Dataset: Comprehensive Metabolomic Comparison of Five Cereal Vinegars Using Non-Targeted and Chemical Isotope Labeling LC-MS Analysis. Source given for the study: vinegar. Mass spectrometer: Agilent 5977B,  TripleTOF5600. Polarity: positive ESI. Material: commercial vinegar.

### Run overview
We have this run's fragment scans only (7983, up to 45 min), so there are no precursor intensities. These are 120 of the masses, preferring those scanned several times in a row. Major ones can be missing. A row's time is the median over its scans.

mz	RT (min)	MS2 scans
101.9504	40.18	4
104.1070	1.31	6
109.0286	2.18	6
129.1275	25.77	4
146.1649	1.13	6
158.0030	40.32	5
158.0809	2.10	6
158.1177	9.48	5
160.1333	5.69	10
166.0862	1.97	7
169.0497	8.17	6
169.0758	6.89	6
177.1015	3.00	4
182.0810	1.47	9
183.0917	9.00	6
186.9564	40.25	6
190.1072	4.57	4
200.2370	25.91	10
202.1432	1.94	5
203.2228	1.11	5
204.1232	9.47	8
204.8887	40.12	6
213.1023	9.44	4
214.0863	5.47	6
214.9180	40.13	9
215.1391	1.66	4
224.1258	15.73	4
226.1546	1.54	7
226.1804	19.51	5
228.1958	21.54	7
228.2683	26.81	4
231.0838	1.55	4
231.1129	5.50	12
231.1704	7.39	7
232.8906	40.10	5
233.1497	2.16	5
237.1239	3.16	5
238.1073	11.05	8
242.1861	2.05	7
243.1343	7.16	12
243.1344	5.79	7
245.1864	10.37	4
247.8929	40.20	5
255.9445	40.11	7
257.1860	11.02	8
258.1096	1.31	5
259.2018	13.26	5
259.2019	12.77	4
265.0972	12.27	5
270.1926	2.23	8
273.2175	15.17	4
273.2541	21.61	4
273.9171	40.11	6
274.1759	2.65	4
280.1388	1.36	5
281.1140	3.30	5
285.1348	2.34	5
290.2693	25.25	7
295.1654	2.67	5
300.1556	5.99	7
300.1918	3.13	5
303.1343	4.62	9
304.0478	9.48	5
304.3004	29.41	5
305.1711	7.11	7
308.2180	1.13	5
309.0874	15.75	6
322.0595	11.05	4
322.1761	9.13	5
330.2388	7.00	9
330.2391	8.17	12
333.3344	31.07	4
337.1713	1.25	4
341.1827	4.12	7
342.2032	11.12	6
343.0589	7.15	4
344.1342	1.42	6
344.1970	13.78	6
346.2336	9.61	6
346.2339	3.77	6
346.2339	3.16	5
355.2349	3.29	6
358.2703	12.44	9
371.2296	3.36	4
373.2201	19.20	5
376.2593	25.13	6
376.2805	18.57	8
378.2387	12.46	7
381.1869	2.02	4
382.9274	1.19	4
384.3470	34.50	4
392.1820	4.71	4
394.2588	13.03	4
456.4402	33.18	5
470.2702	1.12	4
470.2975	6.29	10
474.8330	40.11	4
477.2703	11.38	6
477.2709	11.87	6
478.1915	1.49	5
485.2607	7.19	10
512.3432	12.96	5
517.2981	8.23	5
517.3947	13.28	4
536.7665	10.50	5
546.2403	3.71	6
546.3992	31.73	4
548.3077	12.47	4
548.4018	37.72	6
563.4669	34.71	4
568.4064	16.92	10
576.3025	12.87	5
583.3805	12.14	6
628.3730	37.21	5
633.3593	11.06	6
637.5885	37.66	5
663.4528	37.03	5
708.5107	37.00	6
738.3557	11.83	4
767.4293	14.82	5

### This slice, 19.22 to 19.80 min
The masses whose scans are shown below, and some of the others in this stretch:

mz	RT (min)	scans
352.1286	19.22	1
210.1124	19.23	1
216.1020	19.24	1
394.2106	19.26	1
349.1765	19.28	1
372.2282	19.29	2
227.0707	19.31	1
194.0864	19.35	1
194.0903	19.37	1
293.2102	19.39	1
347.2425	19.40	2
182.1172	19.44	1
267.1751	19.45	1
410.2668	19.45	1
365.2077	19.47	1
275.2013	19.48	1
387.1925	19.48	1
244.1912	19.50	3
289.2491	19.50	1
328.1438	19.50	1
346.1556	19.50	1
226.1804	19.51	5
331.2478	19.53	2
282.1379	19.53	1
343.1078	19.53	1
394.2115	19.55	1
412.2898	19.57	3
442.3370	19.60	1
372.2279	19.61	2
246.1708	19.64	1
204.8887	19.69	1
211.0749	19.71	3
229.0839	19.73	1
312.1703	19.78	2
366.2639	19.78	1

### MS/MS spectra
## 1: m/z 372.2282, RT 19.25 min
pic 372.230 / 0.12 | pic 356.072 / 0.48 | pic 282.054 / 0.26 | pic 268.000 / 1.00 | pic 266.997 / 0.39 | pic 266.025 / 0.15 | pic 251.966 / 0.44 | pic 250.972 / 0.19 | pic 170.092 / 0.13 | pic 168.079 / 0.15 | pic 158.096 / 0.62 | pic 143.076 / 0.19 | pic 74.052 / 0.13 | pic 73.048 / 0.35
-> Tentative composition C21H30N3O3+. Some main peaks are unassigned, so the spectrum may be mixed.

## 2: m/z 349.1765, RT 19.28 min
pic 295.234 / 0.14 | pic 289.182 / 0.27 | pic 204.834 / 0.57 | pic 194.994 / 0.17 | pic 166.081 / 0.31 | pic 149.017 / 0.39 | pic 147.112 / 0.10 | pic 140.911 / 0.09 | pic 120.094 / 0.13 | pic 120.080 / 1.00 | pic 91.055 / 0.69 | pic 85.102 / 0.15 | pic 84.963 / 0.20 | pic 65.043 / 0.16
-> Fragments with one fitting formula: 147.112 C6H15N2O2+, 91.055 C7H7+, 85.102 C6H13+. Often a marker: 91.055 (benzyl or tropylium); isomers are possible. No formula scored well. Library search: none.

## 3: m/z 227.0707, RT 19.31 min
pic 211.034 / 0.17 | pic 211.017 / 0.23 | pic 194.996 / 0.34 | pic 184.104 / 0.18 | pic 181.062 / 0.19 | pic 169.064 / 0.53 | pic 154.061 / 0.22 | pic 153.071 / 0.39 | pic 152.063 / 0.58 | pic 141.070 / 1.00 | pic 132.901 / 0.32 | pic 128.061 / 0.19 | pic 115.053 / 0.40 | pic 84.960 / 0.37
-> Ion formula C14H11O3+; adduct and structure open.

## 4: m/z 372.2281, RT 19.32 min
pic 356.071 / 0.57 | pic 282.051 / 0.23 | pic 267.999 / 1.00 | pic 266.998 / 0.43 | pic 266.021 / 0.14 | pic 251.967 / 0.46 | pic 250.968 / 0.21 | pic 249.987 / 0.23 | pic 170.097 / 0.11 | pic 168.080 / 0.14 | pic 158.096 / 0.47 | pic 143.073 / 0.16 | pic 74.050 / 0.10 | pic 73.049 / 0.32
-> Tentative composition C21H30N3O3+. Some main peaks are unassigned, so the spectrum may be mixed.

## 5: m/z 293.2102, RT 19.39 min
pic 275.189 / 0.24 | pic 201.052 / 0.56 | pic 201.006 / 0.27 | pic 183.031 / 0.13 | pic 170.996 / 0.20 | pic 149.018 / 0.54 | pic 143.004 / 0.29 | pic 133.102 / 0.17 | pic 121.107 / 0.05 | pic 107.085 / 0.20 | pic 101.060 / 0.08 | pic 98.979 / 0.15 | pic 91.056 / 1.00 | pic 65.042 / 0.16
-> Ion formula C18H29O3+; adduct and structure open. A better scan would help confirm this. Some main peaks are unassigned, so the spectrum may be mixed.

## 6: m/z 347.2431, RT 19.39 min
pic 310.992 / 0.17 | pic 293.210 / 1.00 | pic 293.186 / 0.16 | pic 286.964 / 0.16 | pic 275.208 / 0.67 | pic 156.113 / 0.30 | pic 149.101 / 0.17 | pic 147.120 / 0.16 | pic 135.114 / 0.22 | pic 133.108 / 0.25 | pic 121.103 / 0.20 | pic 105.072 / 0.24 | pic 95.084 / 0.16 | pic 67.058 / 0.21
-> Tentative composition C18H35O6+. Some main peaks are unassigned, so the spectrum may be mixed.

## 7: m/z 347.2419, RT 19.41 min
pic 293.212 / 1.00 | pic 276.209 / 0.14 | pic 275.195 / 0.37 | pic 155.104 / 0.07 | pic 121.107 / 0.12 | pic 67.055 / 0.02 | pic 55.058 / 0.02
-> [M+H]+ of C18H34O6; a weak lead is Phloionic acid, O=C(O)CCCCCCCC(O)C(O)CCCCCCCC(=O)O or something close to it. Class: Fatty Acyls.
Peak formulas, by exact mass: 293.212: C18H29O3+ (3 H2O lost); 276.209: C18H28O2+•

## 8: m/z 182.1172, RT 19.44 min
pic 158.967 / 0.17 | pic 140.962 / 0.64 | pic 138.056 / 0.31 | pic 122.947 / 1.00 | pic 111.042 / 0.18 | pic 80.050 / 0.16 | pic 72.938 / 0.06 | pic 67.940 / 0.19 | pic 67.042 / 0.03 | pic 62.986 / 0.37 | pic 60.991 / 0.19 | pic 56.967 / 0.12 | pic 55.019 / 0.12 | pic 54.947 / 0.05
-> C10H16NO2+; most likely C10H15NO2 as [M+H]+. No structure assigned. Some main peaks are unassigned, so the spectrum may be mixed.

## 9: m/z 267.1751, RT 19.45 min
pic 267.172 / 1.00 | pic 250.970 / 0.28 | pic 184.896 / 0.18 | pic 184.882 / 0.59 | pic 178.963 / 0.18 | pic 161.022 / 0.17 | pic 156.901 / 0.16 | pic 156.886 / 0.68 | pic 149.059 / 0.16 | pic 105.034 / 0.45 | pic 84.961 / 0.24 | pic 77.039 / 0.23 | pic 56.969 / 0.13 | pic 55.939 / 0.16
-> Fragments with one fitting formula: 77.039 C6H5+. No formula scored well. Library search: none.

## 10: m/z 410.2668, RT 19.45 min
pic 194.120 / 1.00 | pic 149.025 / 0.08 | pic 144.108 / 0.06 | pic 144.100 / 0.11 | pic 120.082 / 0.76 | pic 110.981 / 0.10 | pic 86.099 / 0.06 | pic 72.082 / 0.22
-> Fragments with one fitting formula: 120.082 C8H10N+, 72.082 C4H10N+. Often a marker: 120.082 (phenylalanine immonium); isomers are possible. No formula scored well. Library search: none.

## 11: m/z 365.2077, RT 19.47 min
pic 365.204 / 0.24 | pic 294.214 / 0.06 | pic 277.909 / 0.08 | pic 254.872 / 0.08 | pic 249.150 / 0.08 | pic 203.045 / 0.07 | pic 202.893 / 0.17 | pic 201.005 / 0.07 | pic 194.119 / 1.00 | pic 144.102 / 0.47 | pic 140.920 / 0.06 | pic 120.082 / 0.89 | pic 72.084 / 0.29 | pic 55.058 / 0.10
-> C19H29N2O5+; most likely C19H28N2O5 as [M+H]+. No structure assigned.
Peak formulas, by exact mass: 365.204: C19H29N2O5+ (precursor); 249.150: C15H21O3+; 194.119: C11H16NO2+; 144.102: C7H14NO2+; 120.082: C8H10N+

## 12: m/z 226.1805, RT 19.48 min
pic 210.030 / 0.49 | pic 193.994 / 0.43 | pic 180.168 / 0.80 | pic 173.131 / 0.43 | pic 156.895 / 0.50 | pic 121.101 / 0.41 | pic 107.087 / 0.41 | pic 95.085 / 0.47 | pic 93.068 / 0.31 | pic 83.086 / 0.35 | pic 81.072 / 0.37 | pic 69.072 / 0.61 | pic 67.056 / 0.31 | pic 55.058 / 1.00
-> Tentative composition C13H24NO2+. Some main peaks are unassigned, so the spectrum may be mixed.

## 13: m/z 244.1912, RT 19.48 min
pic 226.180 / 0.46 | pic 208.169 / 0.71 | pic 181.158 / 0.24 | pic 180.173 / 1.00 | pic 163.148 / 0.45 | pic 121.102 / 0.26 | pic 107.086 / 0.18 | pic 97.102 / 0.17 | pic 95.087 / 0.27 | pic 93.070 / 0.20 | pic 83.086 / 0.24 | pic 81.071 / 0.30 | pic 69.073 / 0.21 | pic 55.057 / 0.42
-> C13H26NO3+; most likely C13H25NO3 as [M+H]+. No structure assigned. Class: Fatty Acyls.
Candidates for C13H25NO3 [M+H]+, with the chance of each: 13-amino-13-oxotridecanoic acid, NC(=O)CCCCCCCCCCCC(=O)O (in silico), p=21%; other, p=79%
Peak formulas, by exact mass: 226.180: C13H24NO2+ (H2O lost); 208.169: C13H22NO+ (2 H2O lost); 163.148: C12H19+; 121.102: C9H13+; 107.086: C8H11+; 97.102: C7H13+; 95.087: C7H11+; 93.070: C7H9+; 83.086: C6H11+; 81.071: C6H9+

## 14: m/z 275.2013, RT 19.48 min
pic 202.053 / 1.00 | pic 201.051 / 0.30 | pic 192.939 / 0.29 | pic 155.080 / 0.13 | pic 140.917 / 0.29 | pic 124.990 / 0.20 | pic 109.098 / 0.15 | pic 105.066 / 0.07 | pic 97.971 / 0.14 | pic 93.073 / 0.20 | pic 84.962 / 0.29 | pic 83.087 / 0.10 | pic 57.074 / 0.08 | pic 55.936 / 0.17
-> Fragments with one fitting formula: 83.087 C6H11+. No formula scored well. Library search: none.

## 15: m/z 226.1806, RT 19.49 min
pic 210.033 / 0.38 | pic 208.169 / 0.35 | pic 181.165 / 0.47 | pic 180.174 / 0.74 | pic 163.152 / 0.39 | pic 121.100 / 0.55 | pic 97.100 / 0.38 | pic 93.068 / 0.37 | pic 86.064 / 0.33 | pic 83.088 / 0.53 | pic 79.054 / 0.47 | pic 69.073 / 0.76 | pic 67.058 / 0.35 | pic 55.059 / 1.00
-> Appears at about the same time as scan 13, and the two masses fit one molecule, C13H25NO3, as [M+H]+ there and [M+H-H2O]+ here. So this ion is probably C13H24NO2+.

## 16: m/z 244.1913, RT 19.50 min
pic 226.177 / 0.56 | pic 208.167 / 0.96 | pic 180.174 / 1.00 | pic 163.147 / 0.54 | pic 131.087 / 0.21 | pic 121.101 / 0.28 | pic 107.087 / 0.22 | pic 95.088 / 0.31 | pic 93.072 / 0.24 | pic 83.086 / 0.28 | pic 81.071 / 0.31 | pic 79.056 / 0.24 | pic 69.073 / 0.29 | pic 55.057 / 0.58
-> Ion formula C13H26NO3+; adduct and structure open. A better scan would help confirm this.

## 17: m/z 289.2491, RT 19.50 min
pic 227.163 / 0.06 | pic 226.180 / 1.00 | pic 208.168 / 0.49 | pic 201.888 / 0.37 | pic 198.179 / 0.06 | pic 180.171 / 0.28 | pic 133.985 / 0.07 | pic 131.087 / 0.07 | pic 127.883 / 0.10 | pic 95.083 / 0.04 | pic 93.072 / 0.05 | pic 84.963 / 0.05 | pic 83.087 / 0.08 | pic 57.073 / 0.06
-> [M+NH4]+ of C15H29NO3; a weak lead is Gly-C13:0, CCCCCCCCCCCCC(=O)NCC(=O)O or something close to it.

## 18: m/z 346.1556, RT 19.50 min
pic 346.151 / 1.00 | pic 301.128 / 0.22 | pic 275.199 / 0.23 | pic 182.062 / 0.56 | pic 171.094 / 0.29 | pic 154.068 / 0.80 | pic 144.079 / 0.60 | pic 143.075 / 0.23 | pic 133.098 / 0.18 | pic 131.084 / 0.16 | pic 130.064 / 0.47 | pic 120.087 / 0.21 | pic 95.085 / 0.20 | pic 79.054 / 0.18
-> Fragments with one fitting formula: 79.054 C6H7+. No formula scored well. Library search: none.

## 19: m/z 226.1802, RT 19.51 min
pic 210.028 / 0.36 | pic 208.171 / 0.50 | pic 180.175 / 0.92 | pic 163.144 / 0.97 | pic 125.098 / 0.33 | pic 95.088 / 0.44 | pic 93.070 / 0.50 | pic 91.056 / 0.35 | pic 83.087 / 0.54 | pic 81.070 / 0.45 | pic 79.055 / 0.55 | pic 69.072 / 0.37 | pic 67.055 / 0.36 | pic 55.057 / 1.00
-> Appears at about the same time as scan 13, and the two masses fit one molecule, C13H25NO3, as [M+H]+ there and [M+H-H2O]+ here. That would make the ion C13H24NO2+.

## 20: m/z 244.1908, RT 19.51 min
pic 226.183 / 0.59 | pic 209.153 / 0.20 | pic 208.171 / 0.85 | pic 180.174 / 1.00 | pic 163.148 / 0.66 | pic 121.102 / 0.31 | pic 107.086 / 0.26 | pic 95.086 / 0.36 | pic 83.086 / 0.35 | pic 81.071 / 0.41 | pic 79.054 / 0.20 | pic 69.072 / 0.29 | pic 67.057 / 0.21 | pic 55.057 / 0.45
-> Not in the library, but it fragments like Brassylic acid (O=C(O)CCCCCCCCCCCC(=O)O) offset by -0.9840 = +HN -O. Formula C13H25NO3, [M+H]+. Most simply O replaced by NH (such as acid to amide), position undetermined. The formula is firmer than the structure.
Peak formulas, by exact mass: 209.153: C13H21O2+ (H2O + NH3 lost); 208.171: C13H22NO+ (2 H2O lost); 180.174: C12H22N+ (CH2O2 + H2O lost); 163.148: C12H19+; 121.102: C9H13+; 107.086: C8H11+; 95.086: C7H11+; 83.086: C6H11+; 81.071: C6H9+; 79.054: C6H7+

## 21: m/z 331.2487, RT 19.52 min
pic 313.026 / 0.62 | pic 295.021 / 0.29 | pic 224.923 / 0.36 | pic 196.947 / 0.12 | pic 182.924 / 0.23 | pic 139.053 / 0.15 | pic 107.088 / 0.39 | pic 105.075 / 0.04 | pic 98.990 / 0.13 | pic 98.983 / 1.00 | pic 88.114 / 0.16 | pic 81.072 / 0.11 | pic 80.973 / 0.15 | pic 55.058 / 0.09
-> Tentative composition C18H35O5+. A better scan would help confirm this. Some main peaks are unassigned, so the spectrum may be mixed.

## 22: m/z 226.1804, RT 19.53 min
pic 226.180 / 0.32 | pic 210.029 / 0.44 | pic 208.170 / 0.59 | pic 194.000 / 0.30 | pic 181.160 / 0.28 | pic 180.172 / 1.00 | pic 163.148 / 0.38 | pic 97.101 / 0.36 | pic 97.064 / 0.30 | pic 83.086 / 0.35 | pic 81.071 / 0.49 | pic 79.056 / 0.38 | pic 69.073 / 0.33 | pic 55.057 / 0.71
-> Appears at about the same time as scan 13, and the two masses fit one molecule, C13H25NO3, as [M+H]+ there and [M+H-H2O]+ here. The ion is then C13H24NO2+.

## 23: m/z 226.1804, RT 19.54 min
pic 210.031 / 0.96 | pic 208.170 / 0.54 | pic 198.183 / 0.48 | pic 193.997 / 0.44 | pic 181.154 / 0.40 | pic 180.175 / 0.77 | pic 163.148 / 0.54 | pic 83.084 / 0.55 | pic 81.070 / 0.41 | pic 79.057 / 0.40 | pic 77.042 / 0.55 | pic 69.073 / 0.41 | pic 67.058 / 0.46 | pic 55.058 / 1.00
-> Elutes with scan 13, and together they fit one molecule, C13H25NO3, as [M+H]+ there and [M+H-H2O]+ here. The ion is then C13H24NO2+.

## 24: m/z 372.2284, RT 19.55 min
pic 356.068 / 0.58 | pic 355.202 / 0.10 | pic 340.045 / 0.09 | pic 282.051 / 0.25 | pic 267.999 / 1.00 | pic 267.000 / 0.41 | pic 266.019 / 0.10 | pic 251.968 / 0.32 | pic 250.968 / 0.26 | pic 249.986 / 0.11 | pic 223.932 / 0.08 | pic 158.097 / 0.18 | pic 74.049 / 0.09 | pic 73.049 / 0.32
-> Tentative composition C21H30N3O3+. Some main peaks are unassigned, so the spectrum may be mixed.

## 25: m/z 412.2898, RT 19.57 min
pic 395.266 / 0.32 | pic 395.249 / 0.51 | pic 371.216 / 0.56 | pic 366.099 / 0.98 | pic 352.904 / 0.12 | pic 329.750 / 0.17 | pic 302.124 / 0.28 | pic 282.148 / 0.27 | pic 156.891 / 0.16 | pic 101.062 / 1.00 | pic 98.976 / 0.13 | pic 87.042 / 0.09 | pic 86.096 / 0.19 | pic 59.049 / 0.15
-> Losses from the precursor: NH3 to 395.266. Fragments with one fitting formula: 86.096 C5H12N+, 59.049 C3H7O+. Often a marker: 86.096 (leucine or isoleucine immonium); isomers are possible. No formula scored well. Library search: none.

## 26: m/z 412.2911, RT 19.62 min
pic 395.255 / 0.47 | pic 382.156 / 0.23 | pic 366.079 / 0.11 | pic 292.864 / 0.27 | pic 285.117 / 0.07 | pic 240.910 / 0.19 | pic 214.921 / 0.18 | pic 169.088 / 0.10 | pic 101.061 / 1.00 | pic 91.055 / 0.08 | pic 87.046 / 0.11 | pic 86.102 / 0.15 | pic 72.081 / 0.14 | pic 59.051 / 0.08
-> Fragments with one fitting formula: 91.055 C7H7+, 72.081 C4H10N+. No formula scored well. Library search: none.

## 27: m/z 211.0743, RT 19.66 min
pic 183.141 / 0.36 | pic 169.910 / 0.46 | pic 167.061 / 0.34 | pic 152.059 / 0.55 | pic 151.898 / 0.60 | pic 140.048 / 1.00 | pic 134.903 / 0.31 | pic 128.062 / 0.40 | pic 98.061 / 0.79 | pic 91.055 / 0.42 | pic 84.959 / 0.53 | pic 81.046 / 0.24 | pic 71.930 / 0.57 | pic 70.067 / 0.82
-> Fragments with one fitting formula: 91.055 C7H7+. Often a marker: 91.055 (benzyl or tropylium); isomers are possible. No formula scored well. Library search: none.

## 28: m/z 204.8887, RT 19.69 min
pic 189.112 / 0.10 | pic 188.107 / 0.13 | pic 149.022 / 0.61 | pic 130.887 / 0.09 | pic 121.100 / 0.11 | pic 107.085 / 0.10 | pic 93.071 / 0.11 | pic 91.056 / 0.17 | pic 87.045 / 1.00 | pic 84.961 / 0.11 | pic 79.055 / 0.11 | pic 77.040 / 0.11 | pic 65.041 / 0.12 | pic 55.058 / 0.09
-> No formula scored well. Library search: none.

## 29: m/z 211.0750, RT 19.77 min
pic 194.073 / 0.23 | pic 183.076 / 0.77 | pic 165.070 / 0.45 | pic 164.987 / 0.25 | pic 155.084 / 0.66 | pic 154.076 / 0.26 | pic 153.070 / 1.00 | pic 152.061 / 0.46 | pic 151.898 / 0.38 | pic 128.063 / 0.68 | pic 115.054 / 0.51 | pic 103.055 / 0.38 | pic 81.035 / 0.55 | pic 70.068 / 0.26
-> Ion formula C14H11O2+; adduct and structure open. Another ion of the same compound would help confirm this.

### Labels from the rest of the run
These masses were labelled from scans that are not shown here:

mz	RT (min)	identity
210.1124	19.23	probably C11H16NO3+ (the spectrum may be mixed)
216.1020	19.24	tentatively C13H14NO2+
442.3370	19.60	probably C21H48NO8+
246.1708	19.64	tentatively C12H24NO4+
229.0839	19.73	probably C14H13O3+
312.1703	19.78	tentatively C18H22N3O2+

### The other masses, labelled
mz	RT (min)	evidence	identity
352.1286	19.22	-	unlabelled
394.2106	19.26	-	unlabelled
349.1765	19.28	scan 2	unlabelled
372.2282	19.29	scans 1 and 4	tentatively C21H30N3O3+ (the spectrum may be mixed)
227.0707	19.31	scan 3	probably C14H11O3+
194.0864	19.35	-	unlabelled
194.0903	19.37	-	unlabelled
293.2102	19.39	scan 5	probably C18H29O3+ (the spectrum may be mixed)
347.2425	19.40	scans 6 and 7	tentatively Phloionic acid or an isomer, C18H34O6 [M+H]+
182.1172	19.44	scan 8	probably C10H15NO2 [M+H]+ (the spectrum may be mixed)
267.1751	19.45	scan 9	unlabelled
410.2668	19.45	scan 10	unlabelled
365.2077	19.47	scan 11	probably C19H28N2O5 [M+H]+
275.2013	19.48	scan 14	unlabelled
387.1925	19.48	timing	probably [M+Na]+ of the molecule that gives 365.2077 (C19H28N2O5)
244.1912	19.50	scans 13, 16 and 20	probably C13H25NO3 [M+H]+
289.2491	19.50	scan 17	tentatively Gly-C13:0 or an isomer, C15H29NO3 [M+NH4]+
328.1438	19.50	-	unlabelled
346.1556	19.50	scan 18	unlabelled
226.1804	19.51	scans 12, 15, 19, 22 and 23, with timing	probably [M+H-H2O]+ of the molecule that gives 244.1912 (C13H25NO3)
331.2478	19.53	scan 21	tentatively C18H35O5+ (the spectrum may be mixed)
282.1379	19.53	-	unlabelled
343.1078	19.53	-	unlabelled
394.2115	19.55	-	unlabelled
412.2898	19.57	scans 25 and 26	unlabelled
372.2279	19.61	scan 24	tentatively C21H30N3O3+ (the spectrum may be mixed)
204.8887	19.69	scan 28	unlabelled
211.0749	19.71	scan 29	probably C14H11O2+
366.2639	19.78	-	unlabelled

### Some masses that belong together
- At 19.47 min, 2 masses probably come from one molecule, C19H28N2O5: 365.2077 [M+H]+ and 387.1925 [M+Na]+.
- At 19.50 min, 2 masses probably come from one molecule, C13H25NO3: 244.1912 [M+H]+ and 226.1804 [M+H-H2O]+.